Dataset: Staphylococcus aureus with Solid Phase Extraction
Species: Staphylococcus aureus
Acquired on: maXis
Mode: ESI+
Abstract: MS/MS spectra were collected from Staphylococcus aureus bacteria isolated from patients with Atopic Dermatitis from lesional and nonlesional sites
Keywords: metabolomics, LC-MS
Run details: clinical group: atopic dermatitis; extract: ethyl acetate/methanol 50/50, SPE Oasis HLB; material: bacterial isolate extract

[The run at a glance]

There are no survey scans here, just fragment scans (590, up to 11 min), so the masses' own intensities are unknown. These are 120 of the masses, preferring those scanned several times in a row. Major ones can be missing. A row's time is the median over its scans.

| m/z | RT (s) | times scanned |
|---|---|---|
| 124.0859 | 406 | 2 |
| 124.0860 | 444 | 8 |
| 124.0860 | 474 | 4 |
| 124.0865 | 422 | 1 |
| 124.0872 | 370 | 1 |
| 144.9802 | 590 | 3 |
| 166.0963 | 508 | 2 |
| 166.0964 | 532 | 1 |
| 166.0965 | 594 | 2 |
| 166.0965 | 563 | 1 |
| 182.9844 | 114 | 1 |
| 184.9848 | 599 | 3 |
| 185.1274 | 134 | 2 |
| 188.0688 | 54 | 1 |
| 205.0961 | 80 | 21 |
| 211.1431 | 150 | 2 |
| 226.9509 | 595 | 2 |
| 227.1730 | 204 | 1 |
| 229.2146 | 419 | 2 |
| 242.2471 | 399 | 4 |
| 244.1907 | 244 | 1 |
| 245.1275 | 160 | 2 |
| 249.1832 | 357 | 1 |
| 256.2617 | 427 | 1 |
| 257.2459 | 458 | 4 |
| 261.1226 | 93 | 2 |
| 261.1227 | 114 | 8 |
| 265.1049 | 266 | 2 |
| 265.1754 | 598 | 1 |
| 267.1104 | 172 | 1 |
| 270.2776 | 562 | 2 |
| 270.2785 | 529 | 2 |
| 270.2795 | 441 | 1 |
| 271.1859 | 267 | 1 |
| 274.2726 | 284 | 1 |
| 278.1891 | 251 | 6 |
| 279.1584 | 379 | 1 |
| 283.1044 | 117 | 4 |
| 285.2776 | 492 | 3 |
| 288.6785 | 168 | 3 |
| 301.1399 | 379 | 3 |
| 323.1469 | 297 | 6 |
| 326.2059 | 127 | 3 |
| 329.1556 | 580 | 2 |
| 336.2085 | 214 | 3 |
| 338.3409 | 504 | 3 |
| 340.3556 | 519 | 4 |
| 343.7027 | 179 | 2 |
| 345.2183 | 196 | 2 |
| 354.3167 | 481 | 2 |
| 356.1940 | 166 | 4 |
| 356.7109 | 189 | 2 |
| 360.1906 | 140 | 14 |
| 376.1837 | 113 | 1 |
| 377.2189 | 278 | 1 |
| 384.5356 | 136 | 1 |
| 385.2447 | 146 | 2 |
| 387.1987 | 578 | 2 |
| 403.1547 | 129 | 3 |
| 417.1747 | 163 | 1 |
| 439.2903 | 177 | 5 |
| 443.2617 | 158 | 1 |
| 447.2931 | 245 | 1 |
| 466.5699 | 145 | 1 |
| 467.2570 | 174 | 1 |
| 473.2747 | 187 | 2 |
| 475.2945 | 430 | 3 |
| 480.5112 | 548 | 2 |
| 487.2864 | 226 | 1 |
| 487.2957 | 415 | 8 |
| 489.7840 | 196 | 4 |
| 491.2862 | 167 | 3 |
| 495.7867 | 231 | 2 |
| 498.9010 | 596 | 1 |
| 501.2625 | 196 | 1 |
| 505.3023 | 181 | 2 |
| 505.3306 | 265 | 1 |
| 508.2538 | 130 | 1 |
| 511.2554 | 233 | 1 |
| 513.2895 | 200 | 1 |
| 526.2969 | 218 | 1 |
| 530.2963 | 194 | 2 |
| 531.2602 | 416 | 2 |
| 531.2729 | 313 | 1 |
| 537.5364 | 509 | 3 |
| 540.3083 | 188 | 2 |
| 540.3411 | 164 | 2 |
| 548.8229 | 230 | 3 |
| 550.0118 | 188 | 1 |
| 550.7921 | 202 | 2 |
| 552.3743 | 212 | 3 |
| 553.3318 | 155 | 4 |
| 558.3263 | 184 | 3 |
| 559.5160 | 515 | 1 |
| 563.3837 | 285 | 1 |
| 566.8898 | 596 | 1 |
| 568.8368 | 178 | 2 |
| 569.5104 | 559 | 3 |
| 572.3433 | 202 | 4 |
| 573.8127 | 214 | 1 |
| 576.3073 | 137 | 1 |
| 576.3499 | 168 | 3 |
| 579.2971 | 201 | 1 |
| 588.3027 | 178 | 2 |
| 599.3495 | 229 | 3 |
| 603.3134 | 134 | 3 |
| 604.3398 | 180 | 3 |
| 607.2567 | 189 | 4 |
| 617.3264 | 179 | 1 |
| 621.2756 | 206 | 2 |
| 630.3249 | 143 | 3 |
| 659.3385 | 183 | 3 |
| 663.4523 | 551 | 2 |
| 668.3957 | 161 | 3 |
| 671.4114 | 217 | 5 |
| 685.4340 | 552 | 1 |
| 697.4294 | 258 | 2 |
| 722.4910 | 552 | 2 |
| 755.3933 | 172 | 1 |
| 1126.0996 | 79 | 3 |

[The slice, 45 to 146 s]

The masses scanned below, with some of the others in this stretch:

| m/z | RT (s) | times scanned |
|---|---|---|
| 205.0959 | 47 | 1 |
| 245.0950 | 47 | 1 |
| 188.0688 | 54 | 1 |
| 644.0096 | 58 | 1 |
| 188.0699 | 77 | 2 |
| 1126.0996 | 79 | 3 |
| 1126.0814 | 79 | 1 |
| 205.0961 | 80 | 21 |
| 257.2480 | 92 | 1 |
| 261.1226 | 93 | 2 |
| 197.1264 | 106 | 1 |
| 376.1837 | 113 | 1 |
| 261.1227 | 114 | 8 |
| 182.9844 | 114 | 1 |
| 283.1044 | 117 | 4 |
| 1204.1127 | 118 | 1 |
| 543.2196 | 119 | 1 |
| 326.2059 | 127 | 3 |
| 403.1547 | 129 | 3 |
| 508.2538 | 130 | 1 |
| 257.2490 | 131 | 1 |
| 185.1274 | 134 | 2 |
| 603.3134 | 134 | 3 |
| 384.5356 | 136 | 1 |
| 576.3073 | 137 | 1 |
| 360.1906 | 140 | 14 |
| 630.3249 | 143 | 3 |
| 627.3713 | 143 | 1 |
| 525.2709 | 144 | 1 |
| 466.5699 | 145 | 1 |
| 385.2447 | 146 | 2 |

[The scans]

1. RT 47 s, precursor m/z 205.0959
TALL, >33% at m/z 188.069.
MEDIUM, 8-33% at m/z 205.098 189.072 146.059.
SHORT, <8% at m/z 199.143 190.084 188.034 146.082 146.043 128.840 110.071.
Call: Likely Tryptophan, NC(Cc1c[nH]c2ccccc12)C(=O)O (C11H12N2O2, [M+H]+). Confidence 0.76. Likely class: Indoles and derivatives.
Candidates for C11H12N2O2 [M+H]+, with the chance of each:
76% Tryptophan, NC(Cc1c[nH]c2ccccc12)C(=O)O
24% not listed
Peaks:
m/z 205.098 C11H13N2O2+ (precursor)
m/z 188.069 C11H10NO2+
m/z 146.059 C9H8NO+

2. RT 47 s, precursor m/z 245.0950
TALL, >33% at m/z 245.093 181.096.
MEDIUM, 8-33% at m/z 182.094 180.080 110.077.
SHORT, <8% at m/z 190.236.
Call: [M+H]+ of C10H16N2O3S; a weak lead is Cyclo(L-Pro-OMet), C[S+]([O-])CCC1NC(=O)C2CCCN2C1=O or something close to it. Confidence 0.57. Likely class: Carboxylic acids and derivatives. A better scan would help confirm this.
Peaks:
m/z 245.093 C10H17N2O3S+ (precursor)
m/z 181.096 C9H13N2O2+

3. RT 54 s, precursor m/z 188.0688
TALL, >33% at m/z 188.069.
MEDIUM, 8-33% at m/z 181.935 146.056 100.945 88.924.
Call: Composition C11H10NO2+; not identified further. A better scan would help confirm this.

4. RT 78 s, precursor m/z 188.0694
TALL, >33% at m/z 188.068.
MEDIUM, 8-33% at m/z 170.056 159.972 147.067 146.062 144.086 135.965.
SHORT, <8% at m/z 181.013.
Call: Tentative composition C11H10NO2+.

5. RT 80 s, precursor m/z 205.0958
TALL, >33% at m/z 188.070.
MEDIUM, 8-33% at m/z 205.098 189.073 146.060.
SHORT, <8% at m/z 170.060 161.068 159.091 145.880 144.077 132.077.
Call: C11H12N2O2, seen as [M+H]+. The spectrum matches Tryptophan, NC(Cc1c[nH]c2ccccc12)C(=O)O (MSI level 2). The isomer O=C(O)CNCc1c[nH]c2ccccc12 fits about as well. Class: Organoheterocyclic compounds / Indoles and derivatives.
Peaks:
m/z 205.098 C11H13N2O2+ (precursor)
m/z 188.070 C11H10NO2+
m/z 170.060 C11H8NO+
m/z 159.091 C10H11N2+
m/z 146.060 C9H8NO+

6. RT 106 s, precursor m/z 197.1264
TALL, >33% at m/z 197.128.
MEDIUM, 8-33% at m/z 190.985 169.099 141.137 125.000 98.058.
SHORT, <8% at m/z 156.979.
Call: Tentative composition C10H17N2O2+. A better scan would help confirm this.

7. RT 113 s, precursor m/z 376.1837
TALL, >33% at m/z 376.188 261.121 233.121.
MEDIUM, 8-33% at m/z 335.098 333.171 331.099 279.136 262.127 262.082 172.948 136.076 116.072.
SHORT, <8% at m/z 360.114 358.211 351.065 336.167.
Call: [M+H]+ of C19H25N3O5; a weak lead is Pro-Tyr-Pro, O=C(NC(Cc1ccc(O)cc1)C(=O)N1CCCC1C(=O)O)C1CCCN1 or something close to it. A better scan would help confirm this. Confidence 0.68.
Peaks:
m/z 376.188 C19H26N3O5+ (precursor)
m/z 262.082 C12H12N3O4+
m/z 261.121 C14H17N2O3+
m/z 136.076 C8H10NO+
m/z 116.072 C5H10NO2+

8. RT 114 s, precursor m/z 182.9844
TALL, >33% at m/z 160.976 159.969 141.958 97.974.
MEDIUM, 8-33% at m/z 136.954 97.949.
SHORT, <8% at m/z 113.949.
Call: Likely inorganic or metal-containing ion. A better scan would help confirm this. Confidence 0.78.

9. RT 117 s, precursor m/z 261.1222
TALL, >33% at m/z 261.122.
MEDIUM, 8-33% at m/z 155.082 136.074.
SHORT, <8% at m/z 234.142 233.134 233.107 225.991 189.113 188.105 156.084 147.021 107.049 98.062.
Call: Likely cyclo(tyrosyl-prolyl), O=C1NC(Cc2ccc(O)cc2)C(=O)N2CCCC12 or a close isomer (C14H16N2O3, [M+H]+). Confidence 0.81. Likely class: Carboxylic acids and derivatives.
Peaks:
m/z 261.122 C14H17N2O3+ (precursor)
m/z 188.105 C12H14NO+
m/z 155.082 C7H11N2O2+
m/z 136.074 C8H10NO+
m/z 107.049 C7H7O+

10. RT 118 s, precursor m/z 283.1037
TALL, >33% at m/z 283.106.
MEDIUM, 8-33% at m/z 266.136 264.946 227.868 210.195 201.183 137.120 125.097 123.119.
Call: Elutes with scan 9, and the two masses fit one molecule, C14H16N2O3, as [M+H]+ there and [M+Na]+ here. That would make the ion C14H16N2NaO3+.

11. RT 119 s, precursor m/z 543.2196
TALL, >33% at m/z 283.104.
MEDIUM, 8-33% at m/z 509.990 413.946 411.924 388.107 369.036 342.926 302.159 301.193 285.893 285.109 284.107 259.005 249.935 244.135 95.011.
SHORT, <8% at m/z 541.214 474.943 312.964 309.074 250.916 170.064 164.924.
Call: Comes out with scan 9, and together they fit one molecule, C14H16N2O3, as [M+H]+ there and [2M+Na]+ here. That would make the ion C28H32N4NaO6+.
Peaks:
m/z 388.107 C25H14N3O2+
m/z 244.135 C15H18NO2+
m/z 170.064 C4H12NO6+
m/z 95.011 C3H4NaO2+

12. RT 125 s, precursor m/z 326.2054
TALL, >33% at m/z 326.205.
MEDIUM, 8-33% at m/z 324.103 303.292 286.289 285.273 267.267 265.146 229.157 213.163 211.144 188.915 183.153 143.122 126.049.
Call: Tentative composition C16H28N3O4+. A better scan would help confirm this. Much of the strong signal is not assigned to this ion.

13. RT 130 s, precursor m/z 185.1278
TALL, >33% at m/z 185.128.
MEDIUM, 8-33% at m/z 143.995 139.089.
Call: Tentative composition C9H17N2O2+. A better scan would help confirm this.

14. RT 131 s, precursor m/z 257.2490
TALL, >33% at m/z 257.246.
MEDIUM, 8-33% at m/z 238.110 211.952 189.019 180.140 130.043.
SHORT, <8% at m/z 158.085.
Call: Tentative composition C16H33O2+. A better scan would help confirm this.

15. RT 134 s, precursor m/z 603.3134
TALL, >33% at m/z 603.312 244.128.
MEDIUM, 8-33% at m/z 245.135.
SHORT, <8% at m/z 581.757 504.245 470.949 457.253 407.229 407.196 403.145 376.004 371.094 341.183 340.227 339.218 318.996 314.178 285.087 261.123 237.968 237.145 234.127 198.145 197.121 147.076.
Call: [M+H]+ of C29H42N6O8; a weak lead is CC(C)C(N)C(=O)N1CCCC1C(=O)NC(Cc1ccc(O)cc1)C(=O)N1CCCC1C(=O)NC(CCC(N)=O)C(=O)O or something close to it. Confidence 0.61. Likely class: Polypeptides. A better scan would help confirm this.
Peaks:
m/z 603.312 C29H43N6O8+ (precursor)
m/z 504.245 C24H34N5O7+
m/z 403.145 C20H23N2O7+
m/z 340.227 C22H30NO2+
m/z 261.123 C14H17N2O3+
m/z 244.128 C10H18N3O4+
m/z 234.127 C17H16N+
m/z 147.076 C5H11N2O3+

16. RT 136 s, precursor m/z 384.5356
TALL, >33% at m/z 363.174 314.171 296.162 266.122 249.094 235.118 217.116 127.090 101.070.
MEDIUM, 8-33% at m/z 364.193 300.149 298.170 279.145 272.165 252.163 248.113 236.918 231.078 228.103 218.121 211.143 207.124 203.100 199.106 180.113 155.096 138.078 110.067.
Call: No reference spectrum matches. Formula: undetermined. By mass alone: 101.070 C4H9N2O+.

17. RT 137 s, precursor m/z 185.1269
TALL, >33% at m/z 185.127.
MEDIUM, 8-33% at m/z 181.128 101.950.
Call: Tentative composition C9H17N2O2+. A better scan would help confirm this.

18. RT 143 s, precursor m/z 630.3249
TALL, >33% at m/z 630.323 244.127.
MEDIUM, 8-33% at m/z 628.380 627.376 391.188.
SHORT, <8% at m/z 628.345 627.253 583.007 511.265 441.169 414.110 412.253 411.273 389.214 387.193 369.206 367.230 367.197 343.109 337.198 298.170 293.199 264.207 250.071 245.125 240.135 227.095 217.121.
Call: Likely formula C30H43N7O8 ([M+H]+, ion C30H44N7O8+). Confidence 0.91. Likely class: Polypeptides. A better scan would help confirm this.
Candidates for C30H43N7O8 [M+H]+, with the chance of each:
20% NCCCCC(NC(=O)C1CCC(=O)N1)C(=O)NC(Cc1ccccc1)C(=O)N1CCCC1C(=O)NC(CCC(N)=O)C(=O)O (in silico)
80% not listed
Peaks:
m/z 630.323 C30H44N7O8+ (precursor)
m/z 511.265 C26H35N6O5+
m/z 414.110 C17H16N7O6+
m/z 298.170 C9H24N5O6+
m/z 264.207 C15H26N3O+
m/z 217.121 C14H17O2+

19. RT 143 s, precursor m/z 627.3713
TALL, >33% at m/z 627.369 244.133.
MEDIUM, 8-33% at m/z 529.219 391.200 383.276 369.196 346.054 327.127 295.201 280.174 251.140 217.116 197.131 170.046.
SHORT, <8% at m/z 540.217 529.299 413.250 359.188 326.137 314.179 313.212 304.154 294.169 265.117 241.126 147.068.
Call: Likely formula C29H50N6O9 ([M+H]+, ion C29H51N6O9+). A better scan would help confirm this. Confidence 0.74.
Candidates for C29H50N6O9 [M+H]+, with the chance of each:
14% CCC(C)C(NC(=O)C1CCCN1C(=O)C(N)C(C)C)C(=O)NC(C(=O)N1CCCC1C(=O)NC(C(=O)O)C(C)O)C(C)O
86% not listed
Peaks:
m/z 627.369 C29H51N6O9+ (precursor)
m/z 391.200 C19H27N4O5+
m/z 244.133 C15H18NO2+
m/z 197.131 C15H17+

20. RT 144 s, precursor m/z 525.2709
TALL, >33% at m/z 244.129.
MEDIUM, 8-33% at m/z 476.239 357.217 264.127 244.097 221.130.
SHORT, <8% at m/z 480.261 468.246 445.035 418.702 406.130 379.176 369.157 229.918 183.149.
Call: Tentative composition C23H37N6O8+. A better scan would help confirm this. Confidence 0.70.
Peaks:
m/z 468.246 C21H34N5O7+
m/z 357.217 C21H29N2O3+
m/z 264.127 C8H18N5O5+
m/z 244.129 C10H18N3O4+
m/z 244.097 C14H14NO3+
m/z 183.149 C10H19N2O+

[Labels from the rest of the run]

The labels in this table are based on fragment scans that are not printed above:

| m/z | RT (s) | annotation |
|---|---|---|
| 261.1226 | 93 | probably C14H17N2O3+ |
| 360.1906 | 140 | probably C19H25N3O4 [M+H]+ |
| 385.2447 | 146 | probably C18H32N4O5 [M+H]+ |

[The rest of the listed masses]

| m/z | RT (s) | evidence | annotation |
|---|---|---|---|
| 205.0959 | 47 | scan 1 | likely Tryptophan, C11H12N2O2 [M+H]+ |
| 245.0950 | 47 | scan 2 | tentatively Cyclo(L-Pro-OMet) or an isomer, C10H16N2O3S [M+H]+ |
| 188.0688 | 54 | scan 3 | probably C11H10NO2+ |
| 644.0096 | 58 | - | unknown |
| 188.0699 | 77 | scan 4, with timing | probably [M+H-NH3]+ of the molecule that gives 205.0961 (putatively Tryptophan or an isomer) |
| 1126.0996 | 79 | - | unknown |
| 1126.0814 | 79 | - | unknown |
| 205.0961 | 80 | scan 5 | putatively Tryptophan or an isomer, C11H12N2O2 [M+H]+ |
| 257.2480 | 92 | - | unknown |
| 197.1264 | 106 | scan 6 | tentatively C10H17N2O2+ |
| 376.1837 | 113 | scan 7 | tentatively Pro-Tyr-Pro or an isomer, C19H25N3O5 [M+H]+ |
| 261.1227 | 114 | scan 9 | likely cyclo(tyrosyl-prolyl) or an isomer, C14H16N2O3 [M+H]+ |
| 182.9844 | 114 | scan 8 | probably an inorganic or metal-containing ion |
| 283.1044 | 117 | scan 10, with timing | probably [M+Na]+ of the molecule that gives 261.1227 (likely cyclo(tyrosyl-prolyl) or an isomer) |
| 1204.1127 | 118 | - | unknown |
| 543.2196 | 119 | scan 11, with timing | probably [2M+Na]+ of the molecule that gives 261.1227 (likely cyclo(tyrosyl-prolyl) or an isomer) |
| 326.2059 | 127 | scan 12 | tentatively C16H28N3O4+ (the spectrum may be mixed) |
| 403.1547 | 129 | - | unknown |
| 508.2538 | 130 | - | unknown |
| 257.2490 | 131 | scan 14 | tentatively C16H33O2+ |
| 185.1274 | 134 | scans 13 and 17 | tentatively C9H17N2O2+ |
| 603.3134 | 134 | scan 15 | tentatively CC(C)C(N)C(=O)N1CCCC1C(=O)NC(Cc1ccc(O)cc1)C(=O)N1CCCC1C(=O)NC(CCC(N)=O)C(=O)O or an isomer, C29H42N6O8 [M+H]+ |
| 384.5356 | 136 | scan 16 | unknown |
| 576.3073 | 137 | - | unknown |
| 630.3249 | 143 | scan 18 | probably C30H43N7O8 [M+H]+ |
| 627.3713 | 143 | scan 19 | probably C29H50N6O9 [M+H]+ |
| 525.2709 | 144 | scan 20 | tentatively C23H37N6O8+ |
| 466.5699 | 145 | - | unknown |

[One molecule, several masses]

- At 80 s, 2 masses probably come from one molecule, putatively Tryptophan or an isomer (C11H12N2O2): 205.0961 [M+H]+ and 188.0699 [M+H-NH3]+.
- At 114 s, 3 masses probably come from one molecule, likely cyclo(tyrosyl-prolyl) or an isomer (C14H16N2O3): 261.1227 [M+H]+, 283.1044 [M+Na]+ and 543.2196 [2M+Na]+.